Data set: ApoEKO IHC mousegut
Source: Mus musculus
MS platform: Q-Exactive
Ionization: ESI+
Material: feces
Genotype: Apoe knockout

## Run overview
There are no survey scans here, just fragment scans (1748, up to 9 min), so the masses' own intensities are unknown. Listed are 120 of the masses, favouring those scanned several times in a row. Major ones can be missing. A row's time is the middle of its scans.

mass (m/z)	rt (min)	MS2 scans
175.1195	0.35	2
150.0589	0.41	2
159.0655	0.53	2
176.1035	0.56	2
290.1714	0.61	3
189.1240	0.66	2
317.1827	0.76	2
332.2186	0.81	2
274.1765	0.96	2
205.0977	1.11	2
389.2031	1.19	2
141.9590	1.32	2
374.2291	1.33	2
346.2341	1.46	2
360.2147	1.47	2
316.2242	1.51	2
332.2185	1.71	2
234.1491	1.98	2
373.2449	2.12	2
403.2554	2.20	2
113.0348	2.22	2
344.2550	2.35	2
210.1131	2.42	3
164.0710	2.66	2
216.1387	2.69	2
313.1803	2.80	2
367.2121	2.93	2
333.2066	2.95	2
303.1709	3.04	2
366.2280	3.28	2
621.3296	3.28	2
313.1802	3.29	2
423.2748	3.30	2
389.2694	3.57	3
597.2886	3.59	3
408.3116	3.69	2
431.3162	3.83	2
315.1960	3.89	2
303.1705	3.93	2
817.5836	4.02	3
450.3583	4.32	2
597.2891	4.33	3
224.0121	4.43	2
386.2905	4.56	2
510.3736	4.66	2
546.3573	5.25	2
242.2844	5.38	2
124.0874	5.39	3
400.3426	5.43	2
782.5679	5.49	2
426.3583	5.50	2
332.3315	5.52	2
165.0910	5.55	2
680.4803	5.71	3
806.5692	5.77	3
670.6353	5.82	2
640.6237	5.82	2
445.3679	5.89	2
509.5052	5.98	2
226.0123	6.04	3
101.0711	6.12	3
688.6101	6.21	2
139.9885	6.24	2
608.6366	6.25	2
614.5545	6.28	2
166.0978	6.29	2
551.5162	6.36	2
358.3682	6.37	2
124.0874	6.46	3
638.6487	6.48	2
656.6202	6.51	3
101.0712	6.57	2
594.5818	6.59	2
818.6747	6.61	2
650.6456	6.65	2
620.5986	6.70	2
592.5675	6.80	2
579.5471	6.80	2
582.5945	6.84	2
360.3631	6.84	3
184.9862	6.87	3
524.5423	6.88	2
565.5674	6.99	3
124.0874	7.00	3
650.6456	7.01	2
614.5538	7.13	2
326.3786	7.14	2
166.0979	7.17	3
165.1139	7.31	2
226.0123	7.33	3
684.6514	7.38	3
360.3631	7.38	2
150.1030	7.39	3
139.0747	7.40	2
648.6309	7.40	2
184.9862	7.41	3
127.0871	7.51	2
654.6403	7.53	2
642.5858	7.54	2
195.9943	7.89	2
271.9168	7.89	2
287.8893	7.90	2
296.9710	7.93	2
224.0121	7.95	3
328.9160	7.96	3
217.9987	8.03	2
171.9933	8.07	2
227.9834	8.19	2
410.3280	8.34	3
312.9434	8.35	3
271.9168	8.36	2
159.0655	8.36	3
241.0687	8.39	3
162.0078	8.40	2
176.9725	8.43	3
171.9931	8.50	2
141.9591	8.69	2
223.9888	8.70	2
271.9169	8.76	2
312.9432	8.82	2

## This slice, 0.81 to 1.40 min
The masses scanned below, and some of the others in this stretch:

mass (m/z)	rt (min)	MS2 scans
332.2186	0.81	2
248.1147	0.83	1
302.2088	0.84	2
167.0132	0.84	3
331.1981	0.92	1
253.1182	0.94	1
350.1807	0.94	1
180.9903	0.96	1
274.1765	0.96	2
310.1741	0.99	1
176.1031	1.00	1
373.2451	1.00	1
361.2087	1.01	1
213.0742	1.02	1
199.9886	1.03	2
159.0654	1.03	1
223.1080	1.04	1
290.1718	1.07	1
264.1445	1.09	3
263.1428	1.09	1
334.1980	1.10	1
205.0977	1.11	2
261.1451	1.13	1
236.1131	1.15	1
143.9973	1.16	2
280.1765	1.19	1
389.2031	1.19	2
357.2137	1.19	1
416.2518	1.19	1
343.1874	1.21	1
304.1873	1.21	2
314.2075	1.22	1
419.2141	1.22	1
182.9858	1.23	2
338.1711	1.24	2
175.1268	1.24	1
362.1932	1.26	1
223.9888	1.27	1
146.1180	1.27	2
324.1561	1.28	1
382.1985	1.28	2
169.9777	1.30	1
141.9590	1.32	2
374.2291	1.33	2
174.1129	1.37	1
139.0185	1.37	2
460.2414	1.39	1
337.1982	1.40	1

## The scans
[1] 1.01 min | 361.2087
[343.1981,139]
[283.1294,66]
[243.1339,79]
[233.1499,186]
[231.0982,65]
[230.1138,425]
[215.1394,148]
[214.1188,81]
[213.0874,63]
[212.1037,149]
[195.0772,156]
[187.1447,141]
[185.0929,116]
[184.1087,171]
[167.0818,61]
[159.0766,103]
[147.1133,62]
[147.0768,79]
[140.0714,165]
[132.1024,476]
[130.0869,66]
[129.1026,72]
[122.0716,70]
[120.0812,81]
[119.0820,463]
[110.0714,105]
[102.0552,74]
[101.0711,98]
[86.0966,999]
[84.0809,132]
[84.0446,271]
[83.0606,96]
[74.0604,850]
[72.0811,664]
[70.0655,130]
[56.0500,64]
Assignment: Tentatively Gln-Thr-Leu, CC(C)CC(NC(=O)C(NC(=O)C(N)CCC(N)=O)C(C)O)C(=O)O or a related isomer (C15H28N4O6, [M+H]+).
Structure candidates for C15H28N4O6 [M+H]+, most likely first: 30% Gln-Thr-Leu, CC(C)CC(NC(=O)C(NC(=O)C(N)CCC(N)=O)C(C)O)C(=O)O; 11% Gln-Thr-Ile, CCC(C)C(NC(=O)C(NC(=O)C(N)CCC(N)=O)C(C)O)C(=O)O; 59% other
Peak assignments: 56.0500: C3H6N+; 70.0655: C4H8N+; 72.0811: C4H10N+; 74.0604: C3H8NO+; 83.0606: C4H7N2+; 84.0446: C4H6NO+; 84.0809: C5H10N+; 86.0966: C5H12N+; 101.0711: C4H9N2O+; 102.0552: C4H8NO2+; 110.0714: C5H8N3+; 119.0820: C4H11N2O2+; 120.0812: C8H10N+; 122.0716: C6H8N3+; 129.1026: C6H13N2O+; 130.0869: C6H12NO2+; 132.1024: C6H14NO2+; 140.0714: C7H10NO2+; 147.0768: C5H11N2O3+; 147.1133: C6H15N2O2+; 159.0766: C6H11N2O3+; 167.0818: C8H11N2O2+ (loss of C7H18N2O4); 184.1087: C8H14N3O2+ (loss of C7H15NO4); 185.0929: C8H13N2O3+ (loss of C7H16N2O3); 187.1447: C9H19N2O2+ (loss of C6H10N2O4); 195.0772: C9H11N2O3+; 212.1037: C9H14N3O3+ (loss of C6H15NO3); 213.0874: C9H13N2O4+ (loss of C6H16N2O2); 214.1188: C9H16N3O3+ (loss of C6H13NO3); 215.1394: C10H19N2O3+ (loss of C5H10N2O3); 230.1138: C9H16N3O4+ (loss of C6H13NO2); 231.0982: C9H15N2O5+ (loss of C6H14N2O); 233.1499: C10H21N2O4+ (loss of C5H8N2O2); 243.1339: C11H19N2O4+ (loss of C4H10N2O2); 283.1294: C13H19N2O5+; 343.1981: C15H27N4O5+ (loss of H2O)

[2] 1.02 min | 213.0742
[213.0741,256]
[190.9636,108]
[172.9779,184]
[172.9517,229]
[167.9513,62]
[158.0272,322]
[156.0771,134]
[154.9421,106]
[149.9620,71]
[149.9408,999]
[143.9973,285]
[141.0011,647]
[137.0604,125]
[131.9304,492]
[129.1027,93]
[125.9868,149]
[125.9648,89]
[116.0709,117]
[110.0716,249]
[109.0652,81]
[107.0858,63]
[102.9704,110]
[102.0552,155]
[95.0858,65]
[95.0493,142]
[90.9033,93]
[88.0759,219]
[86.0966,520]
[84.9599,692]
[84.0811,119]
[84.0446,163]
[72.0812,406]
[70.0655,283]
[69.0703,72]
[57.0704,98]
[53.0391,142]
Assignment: Ion formula probably C6H14KN4O2+. The call may need more than this one scan. Much of the strong signal is not assigned to this ion.

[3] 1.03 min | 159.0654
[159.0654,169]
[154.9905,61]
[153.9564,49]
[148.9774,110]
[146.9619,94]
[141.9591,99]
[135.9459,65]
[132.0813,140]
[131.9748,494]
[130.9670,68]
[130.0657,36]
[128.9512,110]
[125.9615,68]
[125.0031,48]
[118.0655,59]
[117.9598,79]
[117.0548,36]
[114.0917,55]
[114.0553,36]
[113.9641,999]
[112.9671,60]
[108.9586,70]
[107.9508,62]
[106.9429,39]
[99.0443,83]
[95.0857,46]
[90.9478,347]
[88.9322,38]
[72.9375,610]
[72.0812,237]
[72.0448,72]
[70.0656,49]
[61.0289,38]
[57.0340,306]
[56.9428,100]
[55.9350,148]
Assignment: Composition C7H11O4+; not identified further. This scan alone may not settle the call. Much of the strong signal is not assigned to this ion.

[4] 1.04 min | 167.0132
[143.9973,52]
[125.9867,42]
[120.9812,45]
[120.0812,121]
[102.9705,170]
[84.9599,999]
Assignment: Reads as calcium adduct ion (CaC5H7N2O2+).

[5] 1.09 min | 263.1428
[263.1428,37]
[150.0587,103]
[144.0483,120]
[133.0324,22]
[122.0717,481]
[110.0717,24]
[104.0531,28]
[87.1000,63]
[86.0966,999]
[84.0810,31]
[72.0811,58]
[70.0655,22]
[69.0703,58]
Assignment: Likely Leu-met, CSCCC(NC(=O)C(N)CC(C)C)C(=O)O or a close isomer (C11H22N2O3S, [M+H]+). Likely class: Carboxylic acids and derivatives.
Structure candidates for C11H22N2O3S [M+H]+, most likely first: 43% Leu-met, CSCCC(NC(=O)C(N)CC(C)C)C(=O)O; 8% H-Ile-Met-OH, CCC(C)C(N)C(=O)NC(CCSC)C(=O)O; 49% other
Peak assignments: 69.0703: C5H9+ (loss of C6H14N2O3S); 72.0811: C4H10N+ (loss of C7H13NO3S); 86.0966: C5H12N+ (loss of C6H11NO3S); 144.0483: C6H10NOS+ (loss of C5H13NO2); 150.0587: C5H12NO2S+ (loss of C6H11NO); 263.1428: C11H23N2O3S+ (precursor)

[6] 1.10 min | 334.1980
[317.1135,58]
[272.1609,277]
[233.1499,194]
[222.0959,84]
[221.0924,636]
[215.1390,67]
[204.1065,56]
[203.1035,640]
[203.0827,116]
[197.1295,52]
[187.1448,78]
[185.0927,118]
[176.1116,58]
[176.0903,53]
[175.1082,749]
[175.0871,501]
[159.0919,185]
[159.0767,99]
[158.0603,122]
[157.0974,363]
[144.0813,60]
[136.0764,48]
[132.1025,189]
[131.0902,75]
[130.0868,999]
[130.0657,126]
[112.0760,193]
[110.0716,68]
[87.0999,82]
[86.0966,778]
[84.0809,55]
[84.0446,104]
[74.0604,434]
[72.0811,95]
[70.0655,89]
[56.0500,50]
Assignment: Tentatively Thr-Thr-Leu, CC(C)CC(NC(=O)C(NC(=O)C(N)C(C)O)C(C)O)C(=O)O or a related isomer (C14H27N3O6, [M+H]+).
Structure candidates for C14H27N3O6 [M+H]+, most likely first: 19% Thr-Thr-Leu, CC(C)CC(NC(=O)C(NC(=O)C(N)C(C)O)C(C)O)C(=O)O; 7% Thr-Thr-Ile, CCC(C)C(NC(=O)C(NC(=O)C(N)C(C)O)C(C)O)C(=O)O; 74% other
Peak assignments: 56.0500: C3H6N+; 70.0655: C4H8N+; 72.0811: C4H10N+; 74.0604: C3H8NO+; 84.0446: C4H6NO+; 84.0809: C5H10N+; 86.0966: C5H12N+; 110.0716: C5H8N3+; 112.0760: C6H10NO+; 130.0657: C9H8N+; 130.0868: C6H12NO2+; 132.1025: C6H14NO2+; 136.0764: C8H10NO+; 144.0813: C10H10N+; 157.0974: C7H13N2O2+ (loss of C7H15NO4); 158.0603: C10H8NO+; 159.0767: C6H11N2O3+ (loss of C8H17NO3); 159.0919: C10H11N2+; 175.0871: C10H11N2O+; 175.1082: C7H15N2O3+ (loss of C7H13NO3); 185.0927: C8H13N2O3+ (loss of C6H15NO3); 187.1448: C9H19N2O2+ (loss of C5H9NO4); 197.1295: C10H17N2O2+ (loss of C4H11NO4); 203.0827: C11H11N2O2+; 203.1035: C8H15N2O4+ (loss of C6H13NO2); 215.1390: C10H19N2O3+ (loss of C4H9NO3); 221.0924: C11H13N2O3+; 233.1499: C10H21N2O4+ (loss of C4H7NO2); 272.1609: C12H22N3O4+ (loss of C2H6O2)

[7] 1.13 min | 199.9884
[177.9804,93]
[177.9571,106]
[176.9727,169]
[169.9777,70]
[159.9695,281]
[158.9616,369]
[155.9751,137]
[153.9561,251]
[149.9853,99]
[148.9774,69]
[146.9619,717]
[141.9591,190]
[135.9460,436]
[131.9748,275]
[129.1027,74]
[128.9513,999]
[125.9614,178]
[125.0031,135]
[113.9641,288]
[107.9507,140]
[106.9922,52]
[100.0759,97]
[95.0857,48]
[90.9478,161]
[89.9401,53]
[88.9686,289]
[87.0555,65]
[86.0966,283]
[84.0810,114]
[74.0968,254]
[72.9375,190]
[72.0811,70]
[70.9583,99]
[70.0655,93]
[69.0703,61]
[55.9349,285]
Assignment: Reads as inorganic or metal-containing ion.

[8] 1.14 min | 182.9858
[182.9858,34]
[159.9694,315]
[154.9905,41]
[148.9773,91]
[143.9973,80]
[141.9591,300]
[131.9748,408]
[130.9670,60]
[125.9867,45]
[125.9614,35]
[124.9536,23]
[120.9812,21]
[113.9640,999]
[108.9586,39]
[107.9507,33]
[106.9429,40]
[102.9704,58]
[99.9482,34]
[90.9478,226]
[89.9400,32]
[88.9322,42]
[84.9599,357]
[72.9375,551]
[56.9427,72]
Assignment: Reads as inorganic or metal-containing ion.

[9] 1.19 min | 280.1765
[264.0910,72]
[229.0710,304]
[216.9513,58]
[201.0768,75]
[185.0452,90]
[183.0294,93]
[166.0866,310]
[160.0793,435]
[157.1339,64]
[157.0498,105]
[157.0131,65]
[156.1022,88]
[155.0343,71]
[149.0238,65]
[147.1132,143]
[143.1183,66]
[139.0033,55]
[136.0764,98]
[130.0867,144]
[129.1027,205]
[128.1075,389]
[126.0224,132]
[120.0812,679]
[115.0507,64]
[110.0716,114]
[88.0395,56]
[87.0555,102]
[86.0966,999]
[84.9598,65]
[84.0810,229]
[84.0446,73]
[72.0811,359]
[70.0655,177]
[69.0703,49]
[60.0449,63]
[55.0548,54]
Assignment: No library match. Formula: undetermined. By mass alone: 157.1339 C8H17N2O+, 147.1132 C6H15N2O2+, 143.1183 C7H15N2O+, 130.0867 C6H12NO2+, 129.1027 C6H13N2O+, 128.1075 C7H14NO+, 115.0507 C4H7N2O2+, 110.0716 C5H8N3+, 88.0395 C3H6NO2+, 87.0555 C3H7N2O+, 86.0966 C5H12N+, 84.0810 C5H10N+, 72.0811 C4H10N+, 70.0655 C4H8N+, 60.0449 C2H6NO+, 55.0548 C4H7+. Possible markers: 86.0966 (leucine or isoleucine immonium), 84.0810 (lysine or pipecolate immonium), 70.0655 (proline immonium).

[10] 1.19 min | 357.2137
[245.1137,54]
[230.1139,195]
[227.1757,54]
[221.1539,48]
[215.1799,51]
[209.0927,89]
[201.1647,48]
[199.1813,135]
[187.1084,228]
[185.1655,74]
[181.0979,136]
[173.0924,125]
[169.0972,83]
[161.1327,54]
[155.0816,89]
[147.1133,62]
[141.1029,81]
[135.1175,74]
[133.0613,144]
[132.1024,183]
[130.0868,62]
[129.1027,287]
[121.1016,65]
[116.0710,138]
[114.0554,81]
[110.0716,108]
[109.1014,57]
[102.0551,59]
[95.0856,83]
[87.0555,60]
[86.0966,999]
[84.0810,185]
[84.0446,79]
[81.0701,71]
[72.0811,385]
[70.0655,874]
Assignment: Likely formula C16H28N4O5 ([M+H]+, ion C16H29N4O5+). This scan alone may not settle the call.
Peak assignments: 70.0655: C4H8N+; 72.0811: C4H10N+; 81.0701: C6H9+; 84.0446: C4H6NO+; 84.0810: C5H10N+; 86.0966: C5H12N+; 87.0555: C3H7N2O+; 95.0856: C7H11+; 102.0551: C4H8NO2+; 109.1014: C8H13+; 110.0716: C5H8N3+; 114.0554: C5H8NO2+; 116.0710: C5H10NO2+; 121.1016: C9H13+; 129.1027: C6H13N2O+; 130.0868: C6H12NO2+; 132.1024: C6H14NO2+; 133.0613: C4H9N2O3+; 135.1175: C10H15+; 141.1029: C7H13N2O+; 147.1133: C6H15N2O2+; 155.0816: C7H11N2O2+; 161.1327: C12H17+ (loss of C4H12N4O5); 169.0972: C8H13N2O2+ (loss of C8H16N2O3); 173.0924: C7H13N2O3+ (loss of C9H16N2O2); 181.0979: C9H13N2O2+ (loss of C7H16N2O3); 185.1655: C10H21N2O+ (loss of C6H8N2O4); 187.1084: C8H15N2O3+ (loss of C8H14N2O2); 199.1813: C11H23N2O+ (loss of C5H6N2O4); 209.0927: C10H13N2O3+ (loss of C6H16N2O2); 221.1539: C14H21O2+ (loss of C2H8N4O3); 227.1757: C12H23N2O2+ (loss of C4H6N2O3); 230.1139: C9H16N3O4+ (loss of C7H13NO); 245.1137: C10H17N2O5+ (loss of C6H12N2)

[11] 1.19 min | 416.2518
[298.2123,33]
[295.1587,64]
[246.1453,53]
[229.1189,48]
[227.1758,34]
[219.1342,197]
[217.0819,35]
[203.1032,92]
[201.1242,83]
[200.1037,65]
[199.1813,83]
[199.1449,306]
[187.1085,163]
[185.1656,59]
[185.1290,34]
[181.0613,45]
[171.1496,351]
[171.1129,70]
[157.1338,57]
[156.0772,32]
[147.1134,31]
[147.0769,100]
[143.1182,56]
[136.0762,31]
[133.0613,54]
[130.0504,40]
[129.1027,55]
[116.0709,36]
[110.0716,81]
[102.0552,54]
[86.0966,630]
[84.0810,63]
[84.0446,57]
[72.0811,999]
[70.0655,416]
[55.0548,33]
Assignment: Likely formula C18H33N5O6 ([M+H]+, ion C18H34N5O6+).
Peak assignments: 70.0655: C4H8N+; 72.0811: C4H10N+; 84.0446: C4H6NO+; 84.0810: C5H10N+; 86.0966: C5H12N+; 102.0552: C4H8NO2+; 110.0716: C5H8N3+; 129.1027: C6H13N2O+; 133.0613: C4H9N2O3+; 143.1182: C7H15N2O+; 147.0769: C5H11N2O3+; 157.1338: C8H17N2O+; 171.1129: C8H15N2O2+; 171.1496: C9H19N2O+; 181.0613: C8H9N2O3+; 185.1656: C10H21N2O+; 187.1085: C8H15N2O3+; 199.1449: C10H19N2O2+; 199.1813: C11H23N2O+; 200.1037: C8H14N3O3+; 201.1242: C9H17N2O3+; 203.1032: C8H15N2O4+; 219.1342: C9H19N2O4+ (loss of C9H15N3O2); 229.1189: C10H17N2O4+ (loss of C8H17N3O2); 246.1453: C10H20N3O4+ (loss of C8H14N2O2)

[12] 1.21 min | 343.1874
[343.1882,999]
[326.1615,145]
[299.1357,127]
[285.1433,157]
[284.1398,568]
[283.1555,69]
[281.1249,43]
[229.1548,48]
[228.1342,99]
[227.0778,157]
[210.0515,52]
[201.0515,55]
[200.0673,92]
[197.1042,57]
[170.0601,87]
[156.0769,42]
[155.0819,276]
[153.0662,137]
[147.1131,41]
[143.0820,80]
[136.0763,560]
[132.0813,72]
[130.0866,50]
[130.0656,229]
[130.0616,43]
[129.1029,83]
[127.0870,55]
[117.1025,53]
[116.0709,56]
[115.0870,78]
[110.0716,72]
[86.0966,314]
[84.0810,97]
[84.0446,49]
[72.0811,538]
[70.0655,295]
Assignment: Likely formula C17H22N6O2 ([M+H]+, ion C17H23N6O2+). This scan alone may not settle the call.
Structure candidates for C17H22N6O2 [M+H]+, most likely first: 45% NC(N)=NCCCC1NC(=O)C(Cc2c[nH]c3ccccc23)NC1=O; 55% other
Peak assignments: 70.0655: C4H8N+; 72.0811: C4H10N+; 84.0446: C4H6NO+; 84.0810: C5H10N+; 86.0966: C5H12N+; 110.0716: C5H8N3+; 115.0870: C5H11N2O+; 116.0709: C5H10NO2+; 117.1025: C5H13N2O+; 127.0870: C6H11N2O+; 129.1029: C6H13N2O+; 130.0616: C4H8N3O2+; 130.0656: C9H8N+; 130.0866: C6H12NO2+; 132.0813: C9H10N+; 136.0763: C8H10NO+; 143.0820: C6H11N2O2+; 147.1131: C6H15N2O2+ (loss of C11H8N4); 153.0662: C7H9N2O2+ (loss of C10H14N4); 155.0819: C7H11N2O2+ (loss of C10H12N4); 156.0769: C6H10N3O2+ (loss of C11H13N3); 170.0601: C11H8NO+ (loss of C6H15N5O); 197.1042: C8H13N4O2+ (loss of C9H10N2); 201.0515: C8H5N6O+ (loss of C9H18O); 228.1342: C8H16N6O2+•; 283.1555: C16H19N4O+ (loss of CH4N2O); 284.1398: C16H18N3O2+ (loss of CH5N3); 326.1615: C17H20N5O2+ (loss of NH3); 343.1882: C17H23N6O2+ (precursor)

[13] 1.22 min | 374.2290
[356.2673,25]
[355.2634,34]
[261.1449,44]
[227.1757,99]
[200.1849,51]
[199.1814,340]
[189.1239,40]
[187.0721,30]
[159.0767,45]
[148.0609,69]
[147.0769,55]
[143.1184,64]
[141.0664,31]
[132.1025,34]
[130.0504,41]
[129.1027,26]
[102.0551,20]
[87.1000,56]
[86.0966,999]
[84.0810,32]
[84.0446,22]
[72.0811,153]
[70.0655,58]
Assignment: Likely formula C17H31N3O6 ([M+H]+, ion C17H32N3O6+).
Structure candidates for C17H31N3O6 [M+H]+, most likely first: 11% Leu-Leu-Glu, CC(C)CC(N)C(=O)NC(CC(C)C)C(=O)NC(CCC(=O)O)C(=O)O; 6% Ile-Leu-Glu, CCC(C)C(N)C(=O)NC(CC(C)C)C(=O)NC(CCC(=O)O)C(=O)O; 4% Ile-Ile-Glu, CCC(C)C(N)C(=O)NC(C(=O)NC(CCC(=O)O)C(=O)O)C(C)CC; 79% other
Peak assignments: 70.0655: C4H8N+; 72.0811: C4H10N+; 86.0966: C5H12N+; 130.0504: C5H8NO3+; 143.1184: C7H15N2O+; 147.0769: C5H11N2O3+; 148.0609: C5H10NO4+; 159.0767: C6H11N2O3+; 199.1814: C11H23N2O+ (loss of C6H9NO5); 227.1757: C12H23N2O2+ (loss of C5H9NO4); 261.1449: C11H21N2O5+ (loss of C6H11NO)

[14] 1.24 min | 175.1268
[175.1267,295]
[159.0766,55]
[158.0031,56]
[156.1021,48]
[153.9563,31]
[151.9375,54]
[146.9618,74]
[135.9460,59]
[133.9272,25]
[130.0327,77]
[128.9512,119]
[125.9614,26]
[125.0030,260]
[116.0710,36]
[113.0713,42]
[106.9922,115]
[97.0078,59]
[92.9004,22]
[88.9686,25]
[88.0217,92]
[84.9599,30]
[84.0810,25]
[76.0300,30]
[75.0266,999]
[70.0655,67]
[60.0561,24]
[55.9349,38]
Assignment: Ion formula probably C8H19N2S+.
Peak assignments: 70.0655: C4H8N+ (loss of C4H11NS); 75.0266: C3H7S+ (loss of C5H12N2); 88.0217: C3H6NS+ (loss of C5H13N); 175.1267: C8H19N2S+ (precursor)

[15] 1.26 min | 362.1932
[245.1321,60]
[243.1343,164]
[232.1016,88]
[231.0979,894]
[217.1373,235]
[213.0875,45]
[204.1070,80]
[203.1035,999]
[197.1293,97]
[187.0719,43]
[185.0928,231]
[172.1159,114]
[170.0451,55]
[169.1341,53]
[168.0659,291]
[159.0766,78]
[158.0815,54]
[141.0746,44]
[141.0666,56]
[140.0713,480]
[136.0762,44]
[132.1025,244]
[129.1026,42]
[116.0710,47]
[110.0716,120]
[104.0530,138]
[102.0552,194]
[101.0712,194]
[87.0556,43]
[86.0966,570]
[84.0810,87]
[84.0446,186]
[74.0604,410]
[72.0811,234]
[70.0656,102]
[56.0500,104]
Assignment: Likely formula C15H27N3O7 ([M+H]+, ion C15H28N3O7+). Likely class: Polypeptides.
Structure candidates for C15H27N3O7 [M+H]+, most likely first: 25% Thr-Glu-Leu, CC(C)CC(NC(=O)C(CCC(=O)O)NC(=O)C(N)C(C)O)C(=O)O; 9% Thr-Glu-Ile, CCC(C)C(NC(=O)C(CCC(=O)O)NC(=O)C(N)C(C)O)C(=O)O; 66% other
Peak assignments: 56.0500: C3H6N+; 70.0656: C4H8N+; 72.0811: C4H10N+; 74.0604: C3H8NO+; 84.0446: C4H6NO+; 84.0810: C5H10N+; 86.0966: C5H12N+; 87.0556: C3H7N2O+; 101.0712: C4H9N2O+; 102.0552: C4H8NO2+; 110.0716: C5H8N3+; 116.0710: C5H10NO2+; 129.1026: C6H13N2O+; 132.1025: C6H14NO2+; 136.0762: C8H10NO+; 140.0713: C7H10NO2+; 141.0666: C6H9N2O2+; 158.0815: C7H12NO3+; 159.0766: C6H11N2O3+; 168.0659: C8H10NO3+ (loss of C7H18N2O4); 169.1341: C9H17N2O+ (loss of C6H11NO6); 170.0451: C7H8NO4+ (loss of C8H20N2O3); 185.0928: C8H13N2O3+ (loss of C7H15NO4); 187.0719: C7H11N2O4+ (loss of C8H17NO3); 197.1293: C10H17N2O2+ (loss of C5H11NO5); 203.1035: C8H15N2O4+ (loss of C7H13NO3); 213.0875: C9H13N2O4+ (loss of C6H15NO3); 231.0979: C9H15N2O5+ (loss of C6H13NO2); 243.1343: C11H19N2O4+ (loss of C4H9NO3)

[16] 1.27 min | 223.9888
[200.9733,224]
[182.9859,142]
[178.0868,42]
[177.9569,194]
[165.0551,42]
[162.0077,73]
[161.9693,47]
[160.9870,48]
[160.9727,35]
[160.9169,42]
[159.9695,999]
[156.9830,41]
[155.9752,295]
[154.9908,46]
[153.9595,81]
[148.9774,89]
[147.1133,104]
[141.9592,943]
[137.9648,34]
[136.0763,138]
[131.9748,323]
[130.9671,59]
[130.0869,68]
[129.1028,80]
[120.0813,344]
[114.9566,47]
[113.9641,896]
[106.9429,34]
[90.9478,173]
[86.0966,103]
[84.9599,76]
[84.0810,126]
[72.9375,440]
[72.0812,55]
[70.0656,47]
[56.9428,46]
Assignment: Reads as inorganic or metal-containing ion.

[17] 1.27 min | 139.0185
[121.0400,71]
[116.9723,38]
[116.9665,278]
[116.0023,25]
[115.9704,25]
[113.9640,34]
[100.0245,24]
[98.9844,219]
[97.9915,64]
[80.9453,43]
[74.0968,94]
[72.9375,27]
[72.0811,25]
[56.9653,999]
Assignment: Reads as calcium adduct ion (CaC4H7N2O+).

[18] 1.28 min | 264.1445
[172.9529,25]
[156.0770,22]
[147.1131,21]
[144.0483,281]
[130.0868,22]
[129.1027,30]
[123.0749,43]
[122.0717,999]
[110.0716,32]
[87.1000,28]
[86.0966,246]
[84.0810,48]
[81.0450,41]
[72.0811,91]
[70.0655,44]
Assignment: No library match. Formula: undetermined. By mass alone: 122.0717 C6H8N3+, 86.0966 C5H12N+, 72.0811 C4H10N+. Possible markers: 86.0966 (leucine or isoleucine immonium).

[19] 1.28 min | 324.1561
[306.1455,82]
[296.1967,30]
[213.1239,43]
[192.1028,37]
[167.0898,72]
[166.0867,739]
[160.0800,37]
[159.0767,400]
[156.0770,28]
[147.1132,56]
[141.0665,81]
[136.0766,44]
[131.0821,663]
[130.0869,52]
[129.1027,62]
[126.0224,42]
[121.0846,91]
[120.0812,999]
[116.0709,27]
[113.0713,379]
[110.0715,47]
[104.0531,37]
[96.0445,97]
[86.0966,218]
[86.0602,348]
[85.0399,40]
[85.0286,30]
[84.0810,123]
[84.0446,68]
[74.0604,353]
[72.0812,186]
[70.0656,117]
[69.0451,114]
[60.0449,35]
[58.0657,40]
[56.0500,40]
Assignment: Tentatively Gly-Thr-Phe, CC(O)C(NC(=O)CN)C(=O)NC(Cc1ccccc1)C(=O)O or a related isomer (C15H21N3O5, [M+H]+).
Peak assignments: 69.0451: C3H5N2+; 70.0656: C4H8N+; 72.0812: C4H10N+; 74.0604: C3H8NO+; 84.0446: C4H6NO+; 84.0810: C5H10N+; 86.0602: C4H8NO+; 86.0966: C5H12N+; 96.0445: C5H6NO+; 110.0715: C5H8N3+; 113.0713: C5H9N2O+; 120.0812: C8H10N+; 129.1027: C6H13N2O+ (loss of C9H9NO4); 130.0869: C6H12NO2+ (loss of C9H10N2O3); 131.0821: C5H11N2O2+ (loss of C10H11NO3); 136.0766: C8H10NO+ (loss of C7H12N2O4); 141.0665: C6H9N2O2+ (loss of C9H13NO3); 147.1132: C6H15N2O2+ (loss of C9H7NO3); 159.0767: C6H11N2O3+ (loss of C9H11NO2); 166.0867: C9H12NO2+ (loss of C6H10N2O3); 213.1239: C10H17N2O3+ (loss of C5H5NO2); 306.1455: C15H20N3O4+ (loss of H2O)

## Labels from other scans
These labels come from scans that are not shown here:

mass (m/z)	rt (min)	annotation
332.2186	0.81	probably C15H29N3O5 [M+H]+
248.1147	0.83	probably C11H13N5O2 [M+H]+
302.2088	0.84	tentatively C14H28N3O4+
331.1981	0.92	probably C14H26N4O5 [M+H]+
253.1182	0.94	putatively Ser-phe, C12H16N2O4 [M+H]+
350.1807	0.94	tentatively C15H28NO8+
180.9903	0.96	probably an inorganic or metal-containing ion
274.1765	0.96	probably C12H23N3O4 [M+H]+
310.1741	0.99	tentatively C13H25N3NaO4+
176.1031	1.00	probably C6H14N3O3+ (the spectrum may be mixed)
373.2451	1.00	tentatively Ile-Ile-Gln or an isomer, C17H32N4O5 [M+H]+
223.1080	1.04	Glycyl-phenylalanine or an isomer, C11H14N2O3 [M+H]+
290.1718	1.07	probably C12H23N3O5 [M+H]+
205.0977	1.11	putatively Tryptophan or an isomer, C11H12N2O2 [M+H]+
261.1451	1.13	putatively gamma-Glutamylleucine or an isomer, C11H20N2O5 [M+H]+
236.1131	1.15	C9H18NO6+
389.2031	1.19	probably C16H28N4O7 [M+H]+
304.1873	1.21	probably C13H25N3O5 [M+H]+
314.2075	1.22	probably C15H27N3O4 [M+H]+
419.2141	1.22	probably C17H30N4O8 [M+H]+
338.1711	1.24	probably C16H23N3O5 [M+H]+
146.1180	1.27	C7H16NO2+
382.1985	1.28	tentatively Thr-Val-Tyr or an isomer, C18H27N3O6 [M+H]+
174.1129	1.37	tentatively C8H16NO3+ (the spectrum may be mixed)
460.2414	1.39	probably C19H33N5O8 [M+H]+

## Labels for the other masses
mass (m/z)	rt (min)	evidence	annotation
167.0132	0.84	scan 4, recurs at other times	probably a calcium adduct ion (perhaps background, or a peak's tail)
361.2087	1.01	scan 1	tentatively Gln-Thr-Leu or an isomer, C15H28N4O6 [M+H]+
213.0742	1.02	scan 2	tentatively C6H14KN4O2+ (the spectrum may be mixed)
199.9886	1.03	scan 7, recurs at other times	probably an inorganic or metal-containing ion (perhaps background, or a peak's tail)
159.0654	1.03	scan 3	probably C7H11O4+ (the spectrum may be mixed)
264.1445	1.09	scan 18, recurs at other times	unassigned (perhaps background, or a peak's tail)
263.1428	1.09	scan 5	likely Leu-met or an isomer, C11H22N2O3S [M+H]+
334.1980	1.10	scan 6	tentatively Thr-Thr-Leu or an isomer, C14H27N3O6 [M+H]+
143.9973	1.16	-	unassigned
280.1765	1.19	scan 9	unassigned
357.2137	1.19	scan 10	probably C16H28N4O5 [M+H]+
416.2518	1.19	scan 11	probably C18H33N5O6 [M+H]+
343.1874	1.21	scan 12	probably C17H22N6O2 [M+H]+
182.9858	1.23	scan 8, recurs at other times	probably an inorganic or metal-containing ion (perhaps background, or a peak's tail)
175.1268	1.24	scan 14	tentatively C8H19N2S+
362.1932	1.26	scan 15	probably C15H27N3O7 [M+H]+
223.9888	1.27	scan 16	probably an inorganic or metal-containing ion
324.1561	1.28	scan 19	tentatively Gly-Thr-Phe or an isomer, C15H21N3O5 [M+H]+
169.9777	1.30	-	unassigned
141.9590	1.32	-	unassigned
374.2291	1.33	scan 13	probably C17H31N3O6 [M+H]+
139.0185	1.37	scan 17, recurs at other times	probably a calcium adduct ion (perhaps background, or a peak's tail)
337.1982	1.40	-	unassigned